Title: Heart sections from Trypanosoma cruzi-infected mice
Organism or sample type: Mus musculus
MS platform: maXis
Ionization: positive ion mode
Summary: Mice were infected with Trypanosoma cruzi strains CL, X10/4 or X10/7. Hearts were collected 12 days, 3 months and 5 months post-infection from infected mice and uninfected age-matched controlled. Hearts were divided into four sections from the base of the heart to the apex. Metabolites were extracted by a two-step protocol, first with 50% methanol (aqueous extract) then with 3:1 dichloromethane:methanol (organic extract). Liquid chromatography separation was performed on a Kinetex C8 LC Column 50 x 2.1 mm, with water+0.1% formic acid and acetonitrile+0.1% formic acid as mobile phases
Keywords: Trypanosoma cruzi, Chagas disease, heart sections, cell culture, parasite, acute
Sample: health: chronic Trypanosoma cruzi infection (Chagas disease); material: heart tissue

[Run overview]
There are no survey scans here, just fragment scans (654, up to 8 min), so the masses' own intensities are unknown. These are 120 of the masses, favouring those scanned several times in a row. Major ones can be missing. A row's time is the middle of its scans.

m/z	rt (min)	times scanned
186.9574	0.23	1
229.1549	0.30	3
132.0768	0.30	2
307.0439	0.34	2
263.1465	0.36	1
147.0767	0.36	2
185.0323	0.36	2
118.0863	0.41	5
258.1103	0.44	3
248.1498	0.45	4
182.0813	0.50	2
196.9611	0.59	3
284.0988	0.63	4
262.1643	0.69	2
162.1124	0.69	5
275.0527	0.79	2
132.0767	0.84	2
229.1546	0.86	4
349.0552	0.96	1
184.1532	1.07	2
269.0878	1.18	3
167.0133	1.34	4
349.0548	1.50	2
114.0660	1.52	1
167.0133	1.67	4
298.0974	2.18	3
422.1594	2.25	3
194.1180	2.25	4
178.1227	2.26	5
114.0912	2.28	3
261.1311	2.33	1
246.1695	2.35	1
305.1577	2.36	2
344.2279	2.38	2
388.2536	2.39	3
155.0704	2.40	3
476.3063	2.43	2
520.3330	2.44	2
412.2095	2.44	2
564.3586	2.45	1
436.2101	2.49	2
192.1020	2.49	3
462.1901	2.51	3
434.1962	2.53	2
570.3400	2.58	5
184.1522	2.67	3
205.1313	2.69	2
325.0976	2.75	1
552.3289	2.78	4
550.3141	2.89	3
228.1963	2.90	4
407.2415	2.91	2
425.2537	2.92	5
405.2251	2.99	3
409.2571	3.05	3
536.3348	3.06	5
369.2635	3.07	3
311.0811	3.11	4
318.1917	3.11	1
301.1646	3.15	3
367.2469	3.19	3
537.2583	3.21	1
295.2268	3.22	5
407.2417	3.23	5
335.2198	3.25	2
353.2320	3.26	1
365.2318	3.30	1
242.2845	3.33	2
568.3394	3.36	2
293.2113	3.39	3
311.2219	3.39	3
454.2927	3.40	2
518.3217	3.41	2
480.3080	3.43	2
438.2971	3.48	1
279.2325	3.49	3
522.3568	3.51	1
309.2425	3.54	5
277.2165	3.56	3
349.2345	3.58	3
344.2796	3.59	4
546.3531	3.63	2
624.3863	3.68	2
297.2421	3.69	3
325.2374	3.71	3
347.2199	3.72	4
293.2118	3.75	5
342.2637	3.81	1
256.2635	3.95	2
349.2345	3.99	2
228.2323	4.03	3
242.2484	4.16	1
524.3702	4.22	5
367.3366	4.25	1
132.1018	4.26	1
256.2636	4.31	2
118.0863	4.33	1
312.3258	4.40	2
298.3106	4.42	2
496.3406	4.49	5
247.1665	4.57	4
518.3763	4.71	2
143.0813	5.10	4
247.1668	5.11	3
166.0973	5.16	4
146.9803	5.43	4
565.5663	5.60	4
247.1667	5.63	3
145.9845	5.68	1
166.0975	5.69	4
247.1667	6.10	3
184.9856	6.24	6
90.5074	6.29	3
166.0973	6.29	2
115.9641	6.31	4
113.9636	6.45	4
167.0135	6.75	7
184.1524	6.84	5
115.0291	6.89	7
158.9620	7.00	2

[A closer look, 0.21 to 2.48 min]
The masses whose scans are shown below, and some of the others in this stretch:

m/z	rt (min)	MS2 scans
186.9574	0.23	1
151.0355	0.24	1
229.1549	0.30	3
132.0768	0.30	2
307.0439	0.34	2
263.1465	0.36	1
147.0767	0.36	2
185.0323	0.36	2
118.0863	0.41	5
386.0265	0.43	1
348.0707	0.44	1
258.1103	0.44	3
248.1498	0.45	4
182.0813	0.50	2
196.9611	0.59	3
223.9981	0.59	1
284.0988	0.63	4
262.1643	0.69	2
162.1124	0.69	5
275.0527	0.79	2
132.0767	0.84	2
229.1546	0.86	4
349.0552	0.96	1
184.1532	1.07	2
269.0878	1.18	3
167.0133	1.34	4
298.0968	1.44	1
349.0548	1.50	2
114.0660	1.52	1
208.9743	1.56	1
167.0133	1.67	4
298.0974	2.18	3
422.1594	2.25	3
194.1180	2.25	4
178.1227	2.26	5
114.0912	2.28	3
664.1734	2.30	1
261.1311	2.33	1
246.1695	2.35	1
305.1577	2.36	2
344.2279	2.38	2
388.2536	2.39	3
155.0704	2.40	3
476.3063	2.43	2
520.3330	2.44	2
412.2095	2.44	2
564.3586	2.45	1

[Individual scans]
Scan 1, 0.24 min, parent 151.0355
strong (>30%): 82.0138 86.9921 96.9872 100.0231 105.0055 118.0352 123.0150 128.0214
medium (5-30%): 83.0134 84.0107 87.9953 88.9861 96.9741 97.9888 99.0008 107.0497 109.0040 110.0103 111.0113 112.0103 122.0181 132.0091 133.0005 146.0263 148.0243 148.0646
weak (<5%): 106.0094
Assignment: Low-mass fragments fit 83.0134 C4H3O2+.

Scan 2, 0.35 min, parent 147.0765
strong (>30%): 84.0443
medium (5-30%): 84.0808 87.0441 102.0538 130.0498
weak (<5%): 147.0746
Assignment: Putatively Glutamine (C5H10N2O3, [M+H]+): N=C(O)CCC(N)C(=O)O. Class: Organic acids and derivatives > Carboxylic acids and derivatives.
Peak formulas, by exact mass:
  84.0443: C4H6NO+ loss of CH5NO2
  130.0498: C5H8NO3+ loss of NH3

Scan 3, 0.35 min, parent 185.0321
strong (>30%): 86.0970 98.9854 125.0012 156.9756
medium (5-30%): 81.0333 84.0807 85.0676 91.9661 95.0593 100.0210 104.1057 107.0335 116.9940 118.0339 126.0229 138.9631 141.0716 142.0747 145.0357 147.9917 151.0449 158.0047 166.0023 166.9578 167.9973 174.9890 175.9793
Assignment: Elutes with scan 2, and the two masses fit one molecule, C5H10N2O3, as [M+H]+ there and [M+K]+ here. That would make the ion C5H10KN2O3+.

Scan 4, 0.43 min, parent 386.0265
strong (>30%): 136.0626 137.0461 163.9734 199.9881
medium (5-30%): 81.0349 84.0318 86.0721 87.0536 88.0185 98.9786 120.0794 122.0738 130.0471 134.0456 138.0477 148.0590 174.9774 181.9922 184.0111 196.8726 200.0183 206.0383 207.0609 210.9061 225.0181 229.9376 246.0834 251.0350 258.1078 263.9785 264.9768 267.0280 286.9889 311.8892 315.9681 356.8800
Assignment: Tentatively adenosine 5'-monophosphate, Nc1ncnc2c1ncn2C1OC(COP(=O)(O)O)C(O)C1O (C10H14N5O7P, [M+K]+). (p = 0.56).
Peak formulas, by exact mass:
  86.0721: C3H8N3+
  137.0461: C5H5N4O+
  199.9881: C5H8KNO3P+ loss of C5H6N4O4
  229.9376: C5H4KO6P+•
  263.9785: C4H8KN3O6P+ loss of C6H6N2O
  267.0280: C9H8N4O4P+

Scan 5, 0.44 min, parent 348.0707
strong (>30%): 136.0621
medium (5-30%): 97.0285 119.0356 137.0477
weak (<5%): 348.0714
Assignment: Comes out with scan 4, and together they fit one molecule, C10H14N5O7P, as [M+K]+ there and [M+H]+ here. [M+H]+ of C10H14N5O7P, probably adenosine 5'-monophosphate, Nc1ncnc2c1ncn2C1OC(COP(=O)(O)O)C(O)C1O. (p = 0.81). Likely class: Purine nucleotides.
Chance of each structure for C10H14N5O7P [M+H]+:
  adenosine 5'-monophosphate, Nc1ncnc2c1ncn2C1OC(COP(=O)(O)O)C(O)C1O: 0.81
  3'-AMP, Nc1ncnc2c1ncn2C1OC(CO)C(OP(=O)(O)O)C1O: 0.03
  other: 0.16
Peak formulas, by exact mass:
  97.0285: C5H5O2+
  119.0356: C5H3N4+
  136.0621: C5H6N5+ protonated adenine
  348.0714: C10H15N5O7P+ precursor

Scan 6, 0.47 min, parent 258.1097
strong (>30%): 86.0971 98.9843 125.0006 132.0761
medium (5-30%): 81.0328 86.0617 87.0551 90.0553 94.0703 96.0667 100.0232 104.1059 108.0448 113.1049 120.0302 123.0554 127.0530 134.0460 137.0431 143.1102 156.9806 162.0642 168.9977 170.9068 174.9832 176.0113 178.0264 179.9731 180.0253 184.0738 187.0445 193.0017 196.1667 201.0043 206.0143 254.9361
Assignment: Best ion formula, uncertain: C8H21NO6P+. (p = 0.84).
Peak formulas, by exact mass:
  81.0328: C5H5O+
  86.0971: C5H12N+ loss of C3H9O6P
  90.0553: C3H8NO2+ loss of C5H13O4P
  98.9843: H4O4P+ loss of C8H17NO2
  108.0448: C6H6NO+
  125.0006: C2H6O4P+ loss of C6H15NO2
  178.0264: C5H9NO4P+
  184.0738: C5H15NO4P+ loss of C3H6O2

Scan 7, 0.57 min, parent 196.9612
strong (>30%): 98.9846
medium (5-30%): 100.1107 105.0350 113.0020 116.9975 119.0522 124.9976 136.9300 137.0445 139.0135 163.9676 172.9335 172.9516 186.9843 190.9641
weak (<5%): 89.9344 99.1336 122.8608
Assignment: Likely inorganic or metal-containing ion. (p = 0.80)

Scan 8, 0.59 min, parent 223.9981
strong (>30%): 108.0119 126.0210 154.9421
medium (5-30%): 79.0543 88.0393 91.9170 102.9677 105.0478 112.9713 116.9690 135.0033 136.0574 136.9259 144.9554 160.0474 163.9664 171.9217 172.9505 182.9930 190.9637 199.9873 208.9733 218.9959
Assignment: Losses from the precursor: H3PO4 to 126.0210. Low-mass fragments fit 88.0393 C3H6NO2+.

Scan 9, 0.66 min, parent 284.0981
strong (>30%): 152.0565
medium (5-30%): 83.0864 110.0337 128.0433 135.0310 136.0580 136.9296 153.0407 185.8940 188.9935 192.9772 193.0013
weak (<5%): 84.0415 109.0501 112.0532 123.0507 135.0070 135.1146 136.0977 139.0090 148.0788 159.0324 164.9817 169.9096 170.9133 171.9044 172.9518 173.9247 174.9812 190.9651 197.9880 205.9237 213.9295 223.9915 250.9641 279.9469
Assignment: [M+H]+ of C10H13N5O5; a weak lead is Guanosine, Nc1nc2c(ncn2C2OC(CO)C(O)C2O)c(=O)[nH]1 or something close to it. (p = 0.56).
Chance of each structure for C10H13N5O5 [M+H]+:
  Guanosine, Nc1nc2c(ncn2C2OC(CO)C(O)C2O)c(=O)[nH]1: 0.10
  7-beta-Ribofuranosylguanine, Nc1nc2ncn(C3OC(CO)C(O)C3O)c2c(=O)[nH]1: 0.04
  other: 0.86
Peak formulas, by exact mass:
  83.0864: C6H11+
  135.0310: C5H3N4O+ loss of C5H11NO4
  152.0565: C5H6N5O+ loss of C5H8O4
  153.0407: C5H5N4O2+ loss of C5H9NO3

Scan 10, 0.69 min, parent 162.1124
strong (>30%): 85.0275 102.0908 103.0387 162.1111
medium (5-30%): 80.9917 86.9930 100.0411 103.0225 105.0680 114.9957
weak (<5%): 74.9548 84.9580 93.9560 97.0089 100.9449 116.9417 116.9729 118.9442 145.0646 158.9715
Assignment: Losses from the precursor: C3H9N to 103.0387, C2H4O2 to 102.0908. Low-mass fragments fit 103.0387 C4H7O3+.

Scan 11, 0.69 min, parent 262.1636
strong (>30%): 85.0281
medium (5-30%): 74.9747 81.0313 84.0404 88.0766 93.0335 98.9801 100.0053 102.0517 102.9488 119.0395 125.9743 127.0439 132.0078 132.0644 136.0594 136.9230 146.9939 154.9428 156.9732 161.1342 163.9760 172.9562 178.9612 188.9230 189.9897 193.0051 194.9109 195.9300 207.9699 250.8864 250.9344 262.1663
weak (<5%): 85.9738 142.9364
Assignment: Low-mass fragments fit 85.0281 C4H5O2+.

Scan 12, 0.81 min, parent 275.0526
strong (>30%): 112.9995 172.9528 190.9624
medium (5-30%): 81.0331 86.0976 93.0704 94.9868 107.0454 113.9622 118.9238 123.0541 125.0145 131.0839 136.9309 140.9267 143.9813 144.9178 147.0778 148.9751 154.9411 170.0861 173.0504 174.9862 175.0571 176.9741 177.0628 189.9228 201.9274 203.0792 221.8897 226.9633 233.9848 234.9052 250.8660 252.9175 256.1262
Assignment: Losses from the precursor: C6H10O5 to 112.9995. Low-mass fragments fit 93.0704 C7H9+.

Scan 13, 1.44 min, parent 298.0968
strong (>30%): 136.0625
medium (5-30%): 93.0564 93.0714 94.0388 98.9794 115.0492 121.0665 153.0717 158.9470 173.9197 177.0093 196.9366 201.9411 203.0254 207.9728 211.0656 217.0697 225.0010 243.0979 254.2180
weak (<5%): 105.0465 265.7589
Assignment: Tentatively 5'-methylthioadenosine, CSCC1OC(n2cnc3c(N)ncnc32)C(O)C1O (C11H15N5O3S, [M+H]+). A better scan would help confirm this. (p = 0.54).
Chance of each structure for C11H15N5O3S [M+H]+:
  5'-methylthioadenosine, CSCC1OC(n2cnc3c(N)ncnc32)C(O)C1O: 0.54
  CSC1C(O)C(CO)OC1n1cnc2c(N)ncnc21: 0.05
  2-(6-aminopurin-9-yl)-5-(2-sulfanylethyl)oxolane-3,4-diol, Nc1ncnc2c1ncn2C1OC(CCS)C(O)C1O: 0.03
  other: 0.38
Peak formulas, by exact mass:
  136.0625: C5H6N5+ loss of C6H10O3S
  211.0656: C8H11N4OS+ loss of C3H5NO2

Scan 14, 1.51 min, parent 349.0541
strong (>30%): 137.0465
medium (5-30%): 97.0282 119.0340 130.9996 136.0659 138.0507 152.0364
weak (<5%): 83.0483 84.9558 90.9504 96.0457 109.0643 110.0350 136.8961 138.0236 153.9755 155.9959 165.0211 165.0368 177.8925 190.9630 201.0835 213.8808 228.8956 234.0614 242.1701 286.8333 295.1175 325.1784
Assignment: Tentatively Inosine-5'-monophosphate, O=c1nc[nH]c2c1ncn2C1OC(COP(=O)(O)O)C(O)C1O (C10H13N4O8P, [M+H]+). (p = 0.64). Likely class: Purine nucleotides.
Chance of each structure for C10H13N4O8P [M+H]+:
  Inosine-5'-monophosphate, O=c1nc[nH]c2c1ncn2C1OC(COP(=O)(O)O)C(O)C1O: 0.64
  other: 0.36
Peak formulas, by exact mass:
  97.0282: C5H5O2+
  119.0340: C4H7O4+
  137.0465: C5H5N4O+

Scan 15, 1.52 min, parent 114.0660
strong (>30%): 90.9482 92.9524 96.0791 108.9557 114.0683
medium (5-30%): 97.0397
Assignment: Best ion formula, uncertain: C4H8N3O+. This ion alone may not settle the call.

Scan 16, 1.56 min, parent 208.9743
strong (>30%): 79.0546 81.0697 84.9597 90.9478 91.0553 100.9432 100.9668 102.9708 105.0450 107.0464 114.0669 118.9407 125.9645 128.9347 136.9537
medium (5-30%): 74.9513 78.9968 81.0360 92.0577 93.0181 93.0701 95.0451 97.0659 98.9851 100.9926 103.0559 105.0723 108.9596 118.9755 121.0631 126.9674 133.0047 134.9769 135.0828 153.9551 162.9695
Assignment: Losses from the precursor: CH2O2 to 162.9695.

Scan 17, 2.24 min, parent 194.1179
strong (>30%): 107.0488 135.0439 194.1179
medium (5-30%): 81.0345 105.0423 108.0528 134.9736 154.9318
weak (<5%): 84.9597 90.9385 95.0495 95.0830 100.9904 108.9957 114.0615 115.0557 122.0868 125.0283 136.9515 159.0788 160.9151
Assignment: Ion formula C11H16NO2+; adduct and structure open. A better scan would help confirm this. (p = 0.98).
Peak formulas, by exact mass:
  81.0345: C5H5O+ loss of C6H11NO
  95.0495: C6H7O+ loss of C5H9NO
  107.0488: C7H7O+ loss of C4H9NO
  135.0439: C8H7O2+ loss of C3H9N
  194.1179: C11H16NO2+ precursor

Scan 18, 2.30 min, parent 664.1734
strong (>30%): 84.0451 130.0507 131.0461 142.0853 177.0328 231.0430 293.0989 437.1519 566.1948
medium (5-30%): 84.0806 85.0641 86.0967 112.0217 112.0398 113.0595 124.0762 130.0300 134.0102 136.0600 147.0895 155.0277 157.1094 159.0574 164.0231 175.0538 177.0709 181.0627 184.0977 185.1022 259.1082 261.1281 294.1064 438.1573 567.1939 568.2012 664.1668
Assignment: Low-mass fragments fit 124.0762 C7H10NO+, 113.0595 C6H9O2+, 112.0398 C5H6NO2+, 86.0967 C5H12N+, 84.0806 C5H10N+. Often a marker: 86.0967 (leucine or isoleucine immonium); isomers are possible.

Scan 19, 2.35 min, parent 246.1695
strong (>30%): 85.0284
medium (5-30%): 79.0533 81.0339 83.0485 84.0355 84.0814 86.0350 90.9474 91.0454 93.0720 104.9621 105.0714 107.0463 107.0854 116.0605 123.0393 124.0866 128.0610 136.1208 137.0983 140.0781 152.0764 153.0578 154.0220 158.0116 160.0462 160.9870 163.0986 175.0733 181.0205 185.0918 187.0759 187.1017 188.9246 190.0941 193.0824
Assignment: Ion formula C12H24NO4+; adduct and structure open. A better scan would help confirm this. (p = 0.96).
Peak formulas, by exact mass:
  79.0533: C6H7+
  81.0339: C5H5O+
  83.0485: C5H7O+ loss of C7H17NO3
  84.0814: C5H10N+ loss of C7H14O4
  85.0284: C4H5O2+ loss of C8H19NO2
  107.0854: C8H11+

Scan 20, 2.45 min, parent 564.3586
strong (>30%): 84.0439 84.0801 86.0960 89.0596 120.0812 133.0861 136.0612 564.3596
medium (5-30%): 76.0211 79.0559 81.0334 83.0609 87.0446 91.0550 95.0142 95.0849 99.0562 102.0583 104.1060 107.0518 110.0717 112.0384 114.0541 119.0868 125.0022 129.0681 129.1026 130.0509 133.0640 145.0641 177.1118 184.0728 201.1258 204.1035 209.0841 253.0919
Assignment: Best ion formula, uncertain: C24H54NO13+. (p = 0.58).
Peak formulas, by exact mass:
  81.0334: C5H5O+
  87.0446: C4H7O2+
  89.0596: C4H9O2+
  91.0550: C7H7+
  95.0849: C7H11+
  133.0640: C9H9O+
  133.0861: C6H13O3+
  145.0641: C10H9O+
  177.1118: C8H17O4+
  209.0841: C14H11NO+•
  253.0919: C9H17O8+
  564.3596: C24H54NO13+ precursor

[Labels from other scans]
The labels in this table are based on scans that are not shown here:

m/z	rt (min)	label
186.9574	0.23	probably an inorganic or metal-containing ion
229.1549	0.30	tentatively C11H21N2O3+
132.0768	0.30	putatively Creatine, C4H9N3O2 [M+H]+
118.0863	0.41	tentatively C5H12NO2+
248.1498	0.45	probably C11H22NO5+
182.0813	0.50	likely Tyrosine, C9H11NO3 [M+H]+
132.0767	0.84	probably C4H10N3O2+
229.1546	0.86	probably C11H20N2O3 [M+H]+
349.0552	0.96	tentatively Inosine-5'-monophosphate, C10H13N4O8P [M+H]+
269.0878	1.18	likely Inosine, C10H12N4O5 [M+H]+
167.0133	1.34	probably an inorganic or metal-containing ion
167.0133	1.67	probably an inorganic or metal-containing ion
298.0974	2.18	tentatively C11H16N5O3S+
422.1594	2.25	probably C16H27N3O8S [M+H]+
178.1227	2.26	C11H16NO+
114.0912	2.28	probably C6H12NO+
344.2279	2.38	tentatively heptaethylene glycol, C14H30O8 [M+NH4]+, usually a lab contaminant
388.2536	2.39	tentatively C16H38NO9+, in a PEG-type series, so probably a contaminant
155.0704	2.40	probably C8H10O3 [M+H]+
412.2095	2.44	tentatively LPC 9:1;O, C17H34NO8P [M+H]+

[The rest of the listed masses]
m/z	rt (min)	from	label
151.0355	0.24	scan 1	unknown
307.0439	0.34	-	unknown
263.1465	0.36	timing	probably [2M+H]+ of the molecule that gives 132.0768 (putatively Creatine)
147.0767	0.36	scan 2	putatively Glutamine, C5H10N2O3 [M+H]+
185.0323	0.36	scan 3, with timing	probably [M+K]+ of the molecule that gives 147.0767 (putatively Glutamine)
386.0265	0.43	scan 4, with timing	probably [M+K]+ of the molecule that gives 348.0707 (likely adenosine 5'-monophosphate)
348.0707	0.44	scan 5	likely adenosine 5'-monophosphate, C10H14N5O7P [M+H]+
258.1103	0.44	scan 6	tentatively C8H21NO6P+
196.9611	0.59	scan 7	probably an inorganic or metal-containing ion
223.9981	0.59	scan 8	unknown
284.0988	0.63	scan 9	tentatively Guanosine or an isomer, C10H13N5O5 [M+H]+
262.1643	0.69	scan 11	unknown
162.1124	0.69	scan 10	unknown
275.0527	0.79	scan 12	unknown
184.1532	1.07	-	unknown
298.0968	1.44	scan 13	tentatively 5'-methylthioadenosine, C11H15N5O3S [M+H]+
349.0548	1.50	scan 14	tentatively Inosine-5'-monophosphate, C10H13N4O8P [M+H]+
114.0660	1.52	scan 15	tentatively C4H8N3O+
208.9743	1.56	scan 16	unknown
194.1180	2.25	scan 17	probably C11H16NO2+
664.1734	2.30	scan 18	unknown
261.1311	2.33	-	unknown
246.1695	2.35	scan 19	probably C12H24NO4+
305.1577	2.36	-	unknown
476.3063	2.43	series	likely a PEG-type polymer or detergent, in a series 44.026 Da apart in neutral mass
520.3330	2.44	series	likely a PEG-type polymer or detergent, in a series 44.026 Da apart in neutral mass
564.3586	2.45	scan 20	tentatively C24H54NO13+, in a PEG-type series, so probably a contaminant

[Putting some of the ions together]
- At 0.30 min, 2 masses probably come from one molecule, putatively Creatine (C4H9N3O2): 132.0768 [M+H]+ and 263.1465 [2M+H]+.
- At 0.36 min, 2 masses probably come from one molecule, putatively Glutamine (C5H10N2O3): 147.0767 [M+H]+ and 185.0323 [M+K]+.
- At 0.44 min, 2 masses probably come from one molecule, likely adenosine 5'-monophosphate (C10H14N5O7P): 348.0707 [M+H]+ and 386.0265 [M+K]+.